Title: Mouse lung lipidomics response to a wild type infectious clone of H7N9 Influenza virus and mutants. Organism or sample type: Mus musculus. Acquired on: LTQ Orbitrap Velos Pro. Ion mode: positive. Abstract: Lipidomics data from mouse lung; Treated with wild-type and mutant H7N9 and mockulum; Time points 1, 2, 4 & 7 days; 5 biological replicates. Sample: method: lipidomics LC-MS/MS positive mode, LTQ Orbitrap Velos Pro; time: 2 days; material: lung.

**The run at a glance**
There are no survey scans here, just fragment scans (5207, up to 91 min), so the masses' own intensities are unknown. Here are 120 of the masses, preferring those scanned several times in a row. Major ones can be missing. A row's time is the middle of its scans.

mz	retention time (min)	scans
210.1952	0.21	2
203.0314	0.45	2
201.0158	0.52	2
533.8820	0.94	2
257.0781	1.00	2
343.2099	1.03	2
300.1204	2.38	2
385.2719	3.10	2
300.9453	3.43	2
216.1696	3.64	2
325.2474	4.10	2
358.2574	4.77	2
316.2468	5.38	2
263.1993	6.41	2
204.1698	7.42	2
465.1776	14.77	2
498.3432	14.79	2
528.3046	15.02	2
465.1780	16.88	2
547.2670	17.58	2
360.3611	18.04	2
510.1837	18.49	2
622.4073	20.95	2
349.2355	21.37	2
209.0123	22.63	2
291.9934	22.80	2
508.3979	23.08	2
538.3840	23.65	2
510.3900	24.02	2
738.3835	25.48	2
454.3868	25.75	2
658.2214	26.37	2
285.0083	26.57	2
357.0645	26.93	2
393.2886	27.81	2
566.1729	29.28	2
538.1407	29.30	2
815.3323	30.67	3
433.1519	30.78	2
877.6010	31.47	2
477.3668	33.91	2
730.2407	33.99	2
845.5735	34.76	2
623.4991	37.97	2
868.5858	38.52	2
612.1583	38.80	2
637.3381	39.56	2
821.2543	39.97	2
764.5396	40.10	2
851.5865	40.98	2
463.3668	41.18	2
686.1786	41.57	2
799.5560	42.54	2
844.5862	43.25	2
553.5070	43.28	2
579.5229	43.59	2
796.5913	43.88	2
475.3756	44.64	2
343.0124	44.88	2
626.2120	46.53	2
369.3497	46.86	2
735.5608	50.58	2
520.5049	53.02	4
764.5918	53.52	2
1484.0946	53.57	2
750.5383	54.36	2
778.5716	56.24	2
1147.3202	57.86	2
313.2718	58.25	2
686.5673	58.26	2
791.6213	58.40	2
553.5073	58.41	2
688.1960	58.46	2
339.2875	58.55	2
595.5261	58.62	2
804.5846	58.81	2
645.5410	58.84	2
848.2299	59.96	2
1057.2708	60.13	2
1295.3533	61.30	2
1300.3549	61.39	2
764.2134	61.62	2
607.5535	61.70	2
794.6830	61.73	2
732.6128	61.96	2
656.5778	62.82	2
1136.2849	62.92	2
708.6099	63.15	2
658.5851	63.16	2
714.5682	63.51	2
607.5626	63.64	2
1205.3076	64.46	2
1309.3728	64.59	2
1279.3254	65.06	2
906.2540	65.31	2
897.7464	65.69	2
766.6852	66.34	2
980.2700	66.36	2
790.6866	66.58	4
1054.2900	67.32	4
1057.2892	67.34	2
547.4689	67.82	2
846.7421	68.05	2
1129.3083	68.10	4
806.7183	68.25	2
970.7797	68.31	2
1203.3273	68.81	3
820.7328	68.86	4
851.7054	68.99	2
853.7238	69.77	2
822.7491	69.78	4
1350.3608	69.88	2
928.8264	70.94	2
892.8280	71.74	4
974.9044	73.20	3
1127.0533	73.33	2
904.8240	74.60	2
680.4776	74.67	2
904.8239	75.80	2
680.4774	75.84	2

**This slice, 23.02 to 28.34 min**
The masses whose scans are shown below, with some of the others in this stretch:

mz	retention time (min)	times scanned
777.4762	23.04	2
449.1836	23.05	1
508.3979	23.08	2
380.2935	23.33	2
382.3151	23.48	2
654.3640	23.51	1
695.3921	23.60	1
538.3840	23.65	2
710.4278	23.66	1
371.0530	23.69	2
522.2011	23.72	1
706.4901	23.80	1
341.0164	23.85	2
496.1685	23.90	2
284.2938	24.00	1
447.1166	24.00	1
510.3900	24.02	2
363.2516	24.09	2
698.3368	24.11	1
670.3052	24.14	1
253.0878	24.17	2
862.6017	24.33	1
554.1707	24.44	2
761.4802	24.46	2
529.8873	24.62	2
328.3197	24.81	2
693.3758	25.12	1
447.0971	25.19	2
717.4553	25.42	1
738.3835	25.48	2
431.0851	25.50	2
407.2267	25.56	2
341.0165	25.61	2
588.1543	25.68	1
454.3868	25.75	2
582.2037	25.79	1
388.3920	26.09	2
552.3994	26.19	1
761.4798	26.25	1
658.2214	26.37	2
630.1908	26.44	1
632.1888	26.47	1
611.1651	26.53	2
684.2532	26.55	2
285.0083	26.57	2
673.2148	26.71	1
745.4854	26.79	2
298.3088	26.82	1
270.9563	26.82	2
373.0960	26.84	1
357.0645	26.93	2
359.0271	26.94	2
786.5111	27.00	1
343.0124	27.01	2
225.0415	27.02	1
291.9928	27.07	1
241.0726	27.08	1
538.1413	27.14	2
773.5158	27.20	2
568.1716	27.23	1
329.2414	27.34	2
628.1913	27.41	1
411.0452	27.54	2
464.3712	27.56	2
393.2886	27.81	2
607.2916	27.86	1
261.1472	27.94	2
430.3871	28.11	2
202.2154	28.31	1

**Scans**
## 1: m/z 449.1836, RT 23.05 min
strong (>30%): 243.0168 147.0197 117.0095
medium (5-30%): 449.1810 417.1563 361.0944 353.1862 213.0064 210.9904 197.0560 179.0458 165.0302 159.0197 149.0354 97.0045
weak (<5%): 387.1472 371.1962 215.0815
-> Ion formula probably C20H35O7P2+. Estimated probability 0.58.
Peak assignments: 449.1810 = C20H35O7P2+ precursor | 417.1563 = C19H31O6P2+ loss of CH4O | 387.1472 = C18H29O5P2+ loss of C2H6O2 | 361.0944 = C15H23O6P2+ loss of C5H12O | 353.1862 = C19H30O4P+ loss of CH5O3P | 243.0168 = C6H13O6P2+ | 215.0815 = C10H16O3P+ | 213.0064 = C5H11O5P2+ | 210.9904 = C5H9O5P2+ | 179.0458 = C6H12O4P+ | 165.0302 = C5H10O4P+ | 159.0197 = C6H8O3P+ | 149.0354 = C5H10O3P+ | 147.0197 = C5H8O3P+ | 97.0045 = CH6O3P+

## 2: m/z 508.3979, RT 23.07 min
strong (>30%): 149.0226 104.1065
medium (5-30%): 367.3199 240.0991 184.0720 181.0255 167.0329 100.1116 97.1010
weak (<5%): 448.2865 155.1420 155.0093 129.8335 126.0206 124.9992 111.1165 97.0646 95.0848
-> Fragments with one fitting formula: 104.1065 C5H14NO+, 100.1116 C6H14N+, 97.1010 C7H13+. Possible markers: 104.1065 (choline). No formula scored well. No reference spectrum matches.

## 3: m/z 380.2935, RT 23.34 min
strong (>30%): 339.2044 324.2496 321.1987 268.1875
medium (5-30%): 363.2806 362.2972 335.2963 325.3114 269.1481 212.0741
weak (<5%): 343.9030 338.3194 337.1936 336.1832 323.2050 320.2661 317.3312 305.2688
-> Composition C26H38NO+; not identified further. This scan alone may not settle the call. Some main peaks are unassigned, so the spectrum may be mixed.

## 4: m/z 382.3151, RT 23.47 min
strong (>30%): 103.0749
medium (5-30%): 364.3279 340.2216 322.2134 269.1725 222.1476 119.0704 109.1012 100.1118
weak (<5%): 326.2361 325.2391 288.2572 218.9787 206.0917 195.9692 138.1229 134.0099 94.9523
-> Fragments with one fitting formula: 119.0704 C5H11O3+, 109.1012 C8H13+, 100.1118 C6H14N+. No formula scored well. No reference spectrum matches.

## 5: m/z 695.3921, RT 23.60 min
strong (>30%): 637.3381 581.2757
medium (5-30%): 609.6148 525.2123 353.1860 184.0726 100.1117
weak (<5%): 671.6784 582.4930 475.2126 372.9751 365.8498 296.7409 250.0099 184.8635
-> Fragments with one fitting formula: 100.1117 C6H14N+. Tentative formulas, best first: C32H59N2O14+ 0.13. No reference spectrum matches.

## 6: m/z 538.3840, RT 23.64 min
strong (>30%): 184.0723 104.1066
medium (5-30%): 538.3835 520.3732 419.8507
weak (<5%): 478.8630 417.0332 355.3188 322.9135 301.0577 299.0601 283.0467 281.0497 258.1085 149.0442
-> [M+H]+ of LPC 19:0, C27H56NO7P (rule-based lipid annotation).
Peak assignments: 538.3835 = C27H57NO7P+ precursor | 520.3732 = C27H55NO6P+ loss of H2O | 184.0723 = C5H15NO4P+ | 104.1066 = C5H14NO+

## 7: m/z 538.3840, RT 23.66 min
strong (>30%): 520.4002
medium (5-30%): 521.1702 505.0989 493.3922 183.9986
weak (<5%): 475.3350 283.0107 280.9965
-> Composition C27H57NO7P+; not identified further. This scan alone may not settle the call. Some main peaks are unassigned, so the spectrum may be mixed.

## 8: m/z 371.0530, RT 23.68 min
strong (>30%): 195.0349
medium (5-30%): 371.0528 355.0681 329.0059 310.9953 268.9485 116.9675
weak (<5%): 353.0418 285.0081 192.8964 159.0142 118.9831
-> Likely metal adduct ion. This scan alone may not settle the call. Estimated probability 0.76.

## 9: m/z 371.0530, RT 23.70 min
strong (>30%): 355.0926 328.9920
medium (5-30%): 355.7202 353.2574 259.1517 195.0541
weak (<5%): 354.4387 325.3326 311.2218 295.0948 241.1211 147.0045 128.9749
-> Likely metal adduct ion. This scan alone may not settle the call. Estimated probability 0.72.

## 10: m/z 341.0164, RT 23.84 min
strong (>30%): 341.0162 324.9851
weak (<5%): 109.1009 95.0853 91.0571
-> Tentative formulas, best first: C14H14ClN2O2S2+ 0.20. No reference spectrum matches.

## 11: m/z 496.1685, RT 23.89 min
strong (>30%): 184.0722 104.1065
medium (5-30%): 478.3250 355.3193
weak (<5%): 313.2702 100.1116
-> Fragments with one fitting formula: 104.1065 C5H14NO+. Possible markers: 104.1065 (choline). Tentative formulas, best first: C25H26N3O8+ 0.11. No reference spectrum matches.

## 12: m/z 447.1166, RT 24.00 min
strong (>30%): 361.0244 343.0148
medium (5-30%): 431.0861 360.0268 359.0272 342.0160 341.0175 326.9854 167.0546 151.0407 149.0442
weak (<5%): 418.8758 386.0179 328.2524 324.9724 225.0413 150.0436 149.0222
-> No formula scored well. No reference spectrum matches.

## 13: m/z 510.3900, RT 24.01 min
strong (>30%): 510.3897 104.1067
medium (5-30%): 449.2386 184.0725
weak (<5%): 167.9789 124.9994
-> Likely the lipid LPC O-18:0 (C26H56NO6P, [M+H]+). Estimated probability 0.75.
Peak assignments: 510.3897 = C26H57NO6P+ precursor | 184.0725 = C5H15NO4P+ | 104.1067 = C5H14NO+

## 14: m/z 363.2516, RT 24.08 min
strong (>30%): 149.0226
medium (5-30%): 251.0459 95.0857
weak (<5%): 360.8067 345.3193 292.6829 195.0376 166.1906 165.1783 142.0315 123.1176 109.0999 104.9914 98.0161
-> Tentative formulas, best first: C22H35O4+ 0.67. If right, neutral C22H34O4, [M+H]+. If C22H35O4+: assigned product ions: 149.0226 C8H5O3+, 95.0857 C7H11+. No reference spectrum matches.

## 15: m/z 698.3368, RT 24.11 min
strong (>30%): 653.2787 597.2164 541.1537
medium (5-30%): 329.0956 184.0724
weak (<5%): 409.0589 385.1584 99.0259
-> Precursor loses C2H7N to 653.2787. Tentative formulas, best first: C34H52NO14+ 0.13. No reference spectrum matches.

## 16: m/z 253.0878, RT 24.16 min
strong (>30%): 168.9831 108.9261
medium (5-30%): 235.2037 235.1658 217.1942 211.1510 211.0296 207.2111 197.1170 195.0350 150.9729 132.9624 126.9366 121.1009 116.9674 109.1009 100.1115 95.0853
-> Fragments with one fitting formula: 121.1009 C9H13+, 109.1009 C8H13+, 95.0853 C7H11+. No formula scored well. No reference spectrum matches.

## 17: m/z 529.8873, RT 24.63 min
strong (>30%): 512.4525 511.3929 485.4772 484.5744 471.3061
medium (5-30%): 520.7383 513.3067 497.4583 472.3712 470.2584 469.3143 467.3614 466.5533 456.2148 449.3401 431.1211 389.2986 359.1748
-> Likely inorganic or metal-containing ion. This scan alone may not settle the call. Estimated probability 0.78.

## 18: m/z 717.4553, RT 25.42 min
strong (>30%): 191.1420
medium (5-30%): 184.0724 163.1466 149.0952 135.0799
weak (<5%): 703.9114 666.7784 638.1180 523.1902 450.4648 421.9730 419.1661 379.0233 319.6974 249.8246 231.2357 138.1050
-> [M+NH4]+ of C42H57N3O6; probably Antioxidant TH-1790, Cc1cc(C(C)(C)C)c(O)c(C)c1Cn1c(=O)n(Cc2c(C)cc(C(C)(C)C)c(O)c2C)c(=O)n(Cc2c(C)cc(C(C)(C)C)c(O)c2C)c1=O or a near isomer. Estimated probability 0.76.
Possible structures for C42H57N3O6 [M+NH4]+ (probability): Antioxidant TH-1790, Cc1cc(C(C)(C)C)c(O)c(C)c1Cn1c(=O)n(Cc2c(C)cc(C(C)(C)C)c(O)c2C)c(=O)n(Cc2c(C)cc(C(C)(C)C)c(O)c2C)c1=O 48% | none of these 52%
Peak assignments: 191.1420 = C13H19O+ | 163.1466 = C12H19+ | 149.0952 = C10H13O+ | 135.0799 = C9H11O+

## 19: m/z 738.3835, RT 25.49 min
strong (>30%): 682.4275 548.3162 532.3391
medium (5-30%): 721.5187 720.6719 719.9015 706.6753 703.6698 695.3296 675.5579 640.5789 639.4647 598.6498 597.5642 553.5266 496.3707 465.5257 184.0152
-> Comes out with scan 18, and together they fit one molecule, C42H57N3O6, as [M+NH4]+ there and [M+K]+ here. Likely Antioxidant TH-1790, Cc1cc(C(C)(C)C)c(O)c(C)c1Cn1c(=O)n(Cc2c(C)cc(C(C)(C)C)c(O)c2C)c(=O)n(Cc2c(C)cc(C(C)(C)C)c(O)c2C)c1=O (C42H57N3O6, [M+K]+). This ion alone may not settle the call. Estimated probability 0.70.
Peak assignments: 548.3162 = C37H42NO3+ | 496.3707 = C27H50N3O5+ | 184.0152 = C9H7KNO+

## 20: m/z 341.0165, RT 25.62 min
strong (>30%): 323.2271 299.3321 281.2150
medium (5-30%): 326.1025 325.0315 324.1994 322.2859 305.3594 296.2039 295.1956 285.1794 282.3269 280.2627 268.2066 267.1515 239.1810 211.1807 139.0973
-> No formula scored well. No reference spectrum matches.

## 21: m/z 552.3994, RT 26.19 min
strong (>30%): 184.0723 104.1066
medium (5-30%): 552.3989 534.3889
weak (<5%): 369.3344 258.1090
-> Lipid: LPC 20:0 (C28H58NO7P, [M+H]+). The spectrum gives chain length, not branching or attachment site.
Peak assignments: 552.3989 = C28H59NO7P+ precursor | 534.3889 = C28H57NO6P+ loss of H2O | 184.0723 = C5H15NO4P+ | 104.1066 = C5H14NO+

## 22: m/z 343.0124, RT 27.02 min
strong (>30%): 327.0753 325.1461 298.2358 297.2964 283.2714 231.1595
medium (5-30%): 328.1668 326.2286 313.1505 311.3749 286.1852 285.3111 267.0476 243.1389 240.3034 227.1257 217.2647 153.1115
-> Likely inorganic or metal-containing ion. This scan alone may not settle the call. Estimated probability 0.78.

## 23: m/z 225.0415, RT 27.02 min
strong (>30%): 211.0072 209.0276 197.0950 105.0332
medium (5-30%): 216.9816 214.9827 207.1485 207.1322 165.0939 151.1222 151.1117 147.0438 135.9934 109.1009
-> No formula scored well. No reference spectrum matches.

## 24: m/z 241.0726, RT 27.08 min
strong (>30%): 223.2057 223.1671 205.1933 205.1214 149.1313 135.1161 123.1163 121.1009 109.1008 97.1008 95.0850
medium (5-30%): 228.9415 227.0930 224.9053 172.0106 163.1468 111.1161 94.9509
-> Fragments with one fitting formula: 121.1009 C9H13+, 109.1008 C8H13+, 97.1008 C7H13+, 95.0850 C7H11+. No formula scored well. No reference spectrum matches.

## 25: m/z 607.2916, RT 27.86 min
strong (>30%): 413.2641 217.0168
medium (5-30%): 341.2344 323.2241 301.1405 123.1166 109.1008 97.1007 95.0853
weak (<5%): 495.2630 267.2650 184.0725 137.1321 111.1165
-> Fragments with one fitting formula: 123.1166 C9H15+, 109.1008 C8H13+, 97.1007 C7H13+, 95.0853 C7H11+. No formula scored well. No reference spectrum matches.

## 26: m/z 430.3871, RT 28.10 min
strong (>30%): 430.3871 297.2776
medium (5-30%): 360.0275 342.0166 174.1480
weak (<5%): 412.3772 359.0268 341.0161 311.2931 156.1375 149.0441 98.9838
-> C25H52NO4+; most likely C25H51NO4 as [M+H]+. No structure assigned. Estimated probability 0.93. Likely class: Fatty Acyls.
Possible structures for C25H51NO4 [M+H]+ (probability): CCCCCCCCCCCCCCCC(=O)OC(C)CN(CC(C)O)CC(C)O (in silico) 17% | none of these 83%
Peak assignments: 430.3871 = C25H52NO4+ precursor | 412.3772 = C25H50NO3+ loss of H2O | 311.2931 = C20H39O2+ | 297.2776 = C19H37O2+ | 174.1480 = C9H20NO2+ | 156.1375 = C9H18NO+

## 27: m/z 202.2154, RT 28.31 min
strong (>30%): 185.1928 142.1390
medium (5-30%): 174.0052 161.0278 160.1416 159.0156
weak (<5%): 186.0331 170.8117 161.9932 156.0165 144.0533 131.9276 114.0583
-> Ion formula probably C12H28NO+. Some main peaks are unassigned, so the spectrum may be mixed.

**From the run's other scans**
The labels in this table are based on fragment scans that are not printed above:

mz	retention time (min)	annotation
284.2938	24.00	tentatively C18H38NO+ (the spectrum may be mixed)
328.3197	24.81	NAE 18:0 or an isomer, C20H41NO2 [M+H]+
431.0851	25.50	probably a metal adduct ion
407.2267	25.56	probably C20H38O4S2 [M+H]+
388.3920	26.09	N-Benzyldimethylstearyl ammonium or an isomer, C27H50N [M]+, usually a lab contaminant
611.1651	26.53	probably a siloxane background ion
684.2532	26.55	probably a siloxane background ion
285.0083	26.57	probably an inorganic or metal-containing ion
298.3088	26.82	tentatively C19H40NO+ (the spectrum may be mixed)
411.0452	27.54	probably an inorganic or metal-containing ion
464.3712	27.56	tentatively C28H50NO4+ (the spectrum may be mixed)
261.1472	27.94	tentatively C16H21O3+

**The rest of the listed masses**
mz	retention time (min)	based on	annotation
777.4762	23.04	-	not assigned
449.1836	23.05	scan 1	tentatively C20H35O7P2+
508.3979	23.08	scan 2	not assigned
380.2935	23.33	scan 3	probably C26H38NO+ (the spectrum may be mixed)
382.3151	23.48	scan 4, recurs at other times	not assigned (perhaps background, or a peak's tail)
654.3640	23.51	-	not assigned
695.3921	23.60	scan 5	not assigned
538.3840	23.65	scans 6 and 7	LPC 19:0, C27H56NO7P [M+H]+
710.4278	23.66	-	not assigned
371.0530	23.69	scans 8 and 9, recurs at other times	probably a metal adduct ion (perhaps background, or a peak's tail)
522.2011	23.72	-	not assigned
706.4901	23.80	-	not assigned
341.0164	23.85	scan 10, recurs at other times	not assigned (perhaps background, or a peak's tail)
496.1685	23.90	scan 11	not assigned
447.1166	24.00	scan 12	not assigned
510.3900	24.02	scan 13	likely LPC O-18:0, C26H56NO6P [M+H]+
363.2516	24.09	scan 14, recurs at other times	not assigned (perhaps background, or a peak's tail)
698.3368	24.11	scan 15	not assigned
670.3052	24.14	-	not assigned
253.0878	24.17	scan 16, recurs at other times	not assigned (perhaps background, or a peak's tail)
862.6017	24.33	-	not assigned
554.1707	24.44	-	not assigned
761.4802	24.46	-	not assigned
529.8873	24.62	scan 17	probably an inorganic or metal-containing ion
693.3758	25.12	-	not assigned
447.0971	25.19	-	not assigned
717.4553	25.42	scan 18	likely Antioxidant TH-1790 or an isomer, C42H57N3O6 [M+NH4]+, usually a lab contaminant
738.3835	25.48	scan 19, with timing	probably [M+K]+ of the molecule that gives 717.4553 (likely Antioxidant TH-1790 or an isomer), usually a lab contaminant
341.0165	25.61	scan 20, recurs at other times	not assigned (perhaps background, or a peak's tail)
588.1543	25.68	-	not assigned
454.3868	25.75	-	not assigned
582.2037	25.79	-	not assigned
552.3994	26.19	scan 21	LPC 20:0, C28H58NO7P [M+H]+
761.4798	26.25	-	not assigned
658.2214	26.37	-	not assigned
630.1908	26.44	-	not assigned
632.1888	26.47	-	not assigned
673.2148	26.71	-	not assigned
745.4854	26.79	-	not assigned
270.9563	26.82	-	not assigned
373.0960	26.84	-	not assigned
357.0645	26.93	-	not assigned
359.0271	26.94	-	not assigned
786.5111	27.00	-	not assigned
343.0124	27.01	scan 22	probably an inorganic or metal-containing ion
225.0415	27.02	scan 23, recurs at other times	not assigned (perhaps background, or a peak's tail)
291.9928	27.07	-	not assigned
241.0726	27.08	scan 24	not assigned
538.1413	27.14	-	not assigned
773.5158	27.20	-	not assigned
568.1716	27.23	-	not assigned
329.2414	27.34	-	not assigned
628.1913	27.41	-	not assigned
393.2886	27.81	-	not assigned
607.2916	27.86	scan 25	not assigned
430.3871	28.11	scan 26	probably C25H51NO4 [M+H]+
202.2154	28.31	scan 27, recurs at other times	tentatively C12H28NO+ (the spectrum may be mixed) (perhaps background, or a peak's tail)

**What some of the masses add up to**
- At 25.42 min, 2 masses probably come from one molecule, likely Antioxidant TH-1790 or an isomer (C42H57N3O6), usually a lab contaminant: 717.4553 [M+NH4]+ and 738.3835 [M+K]+.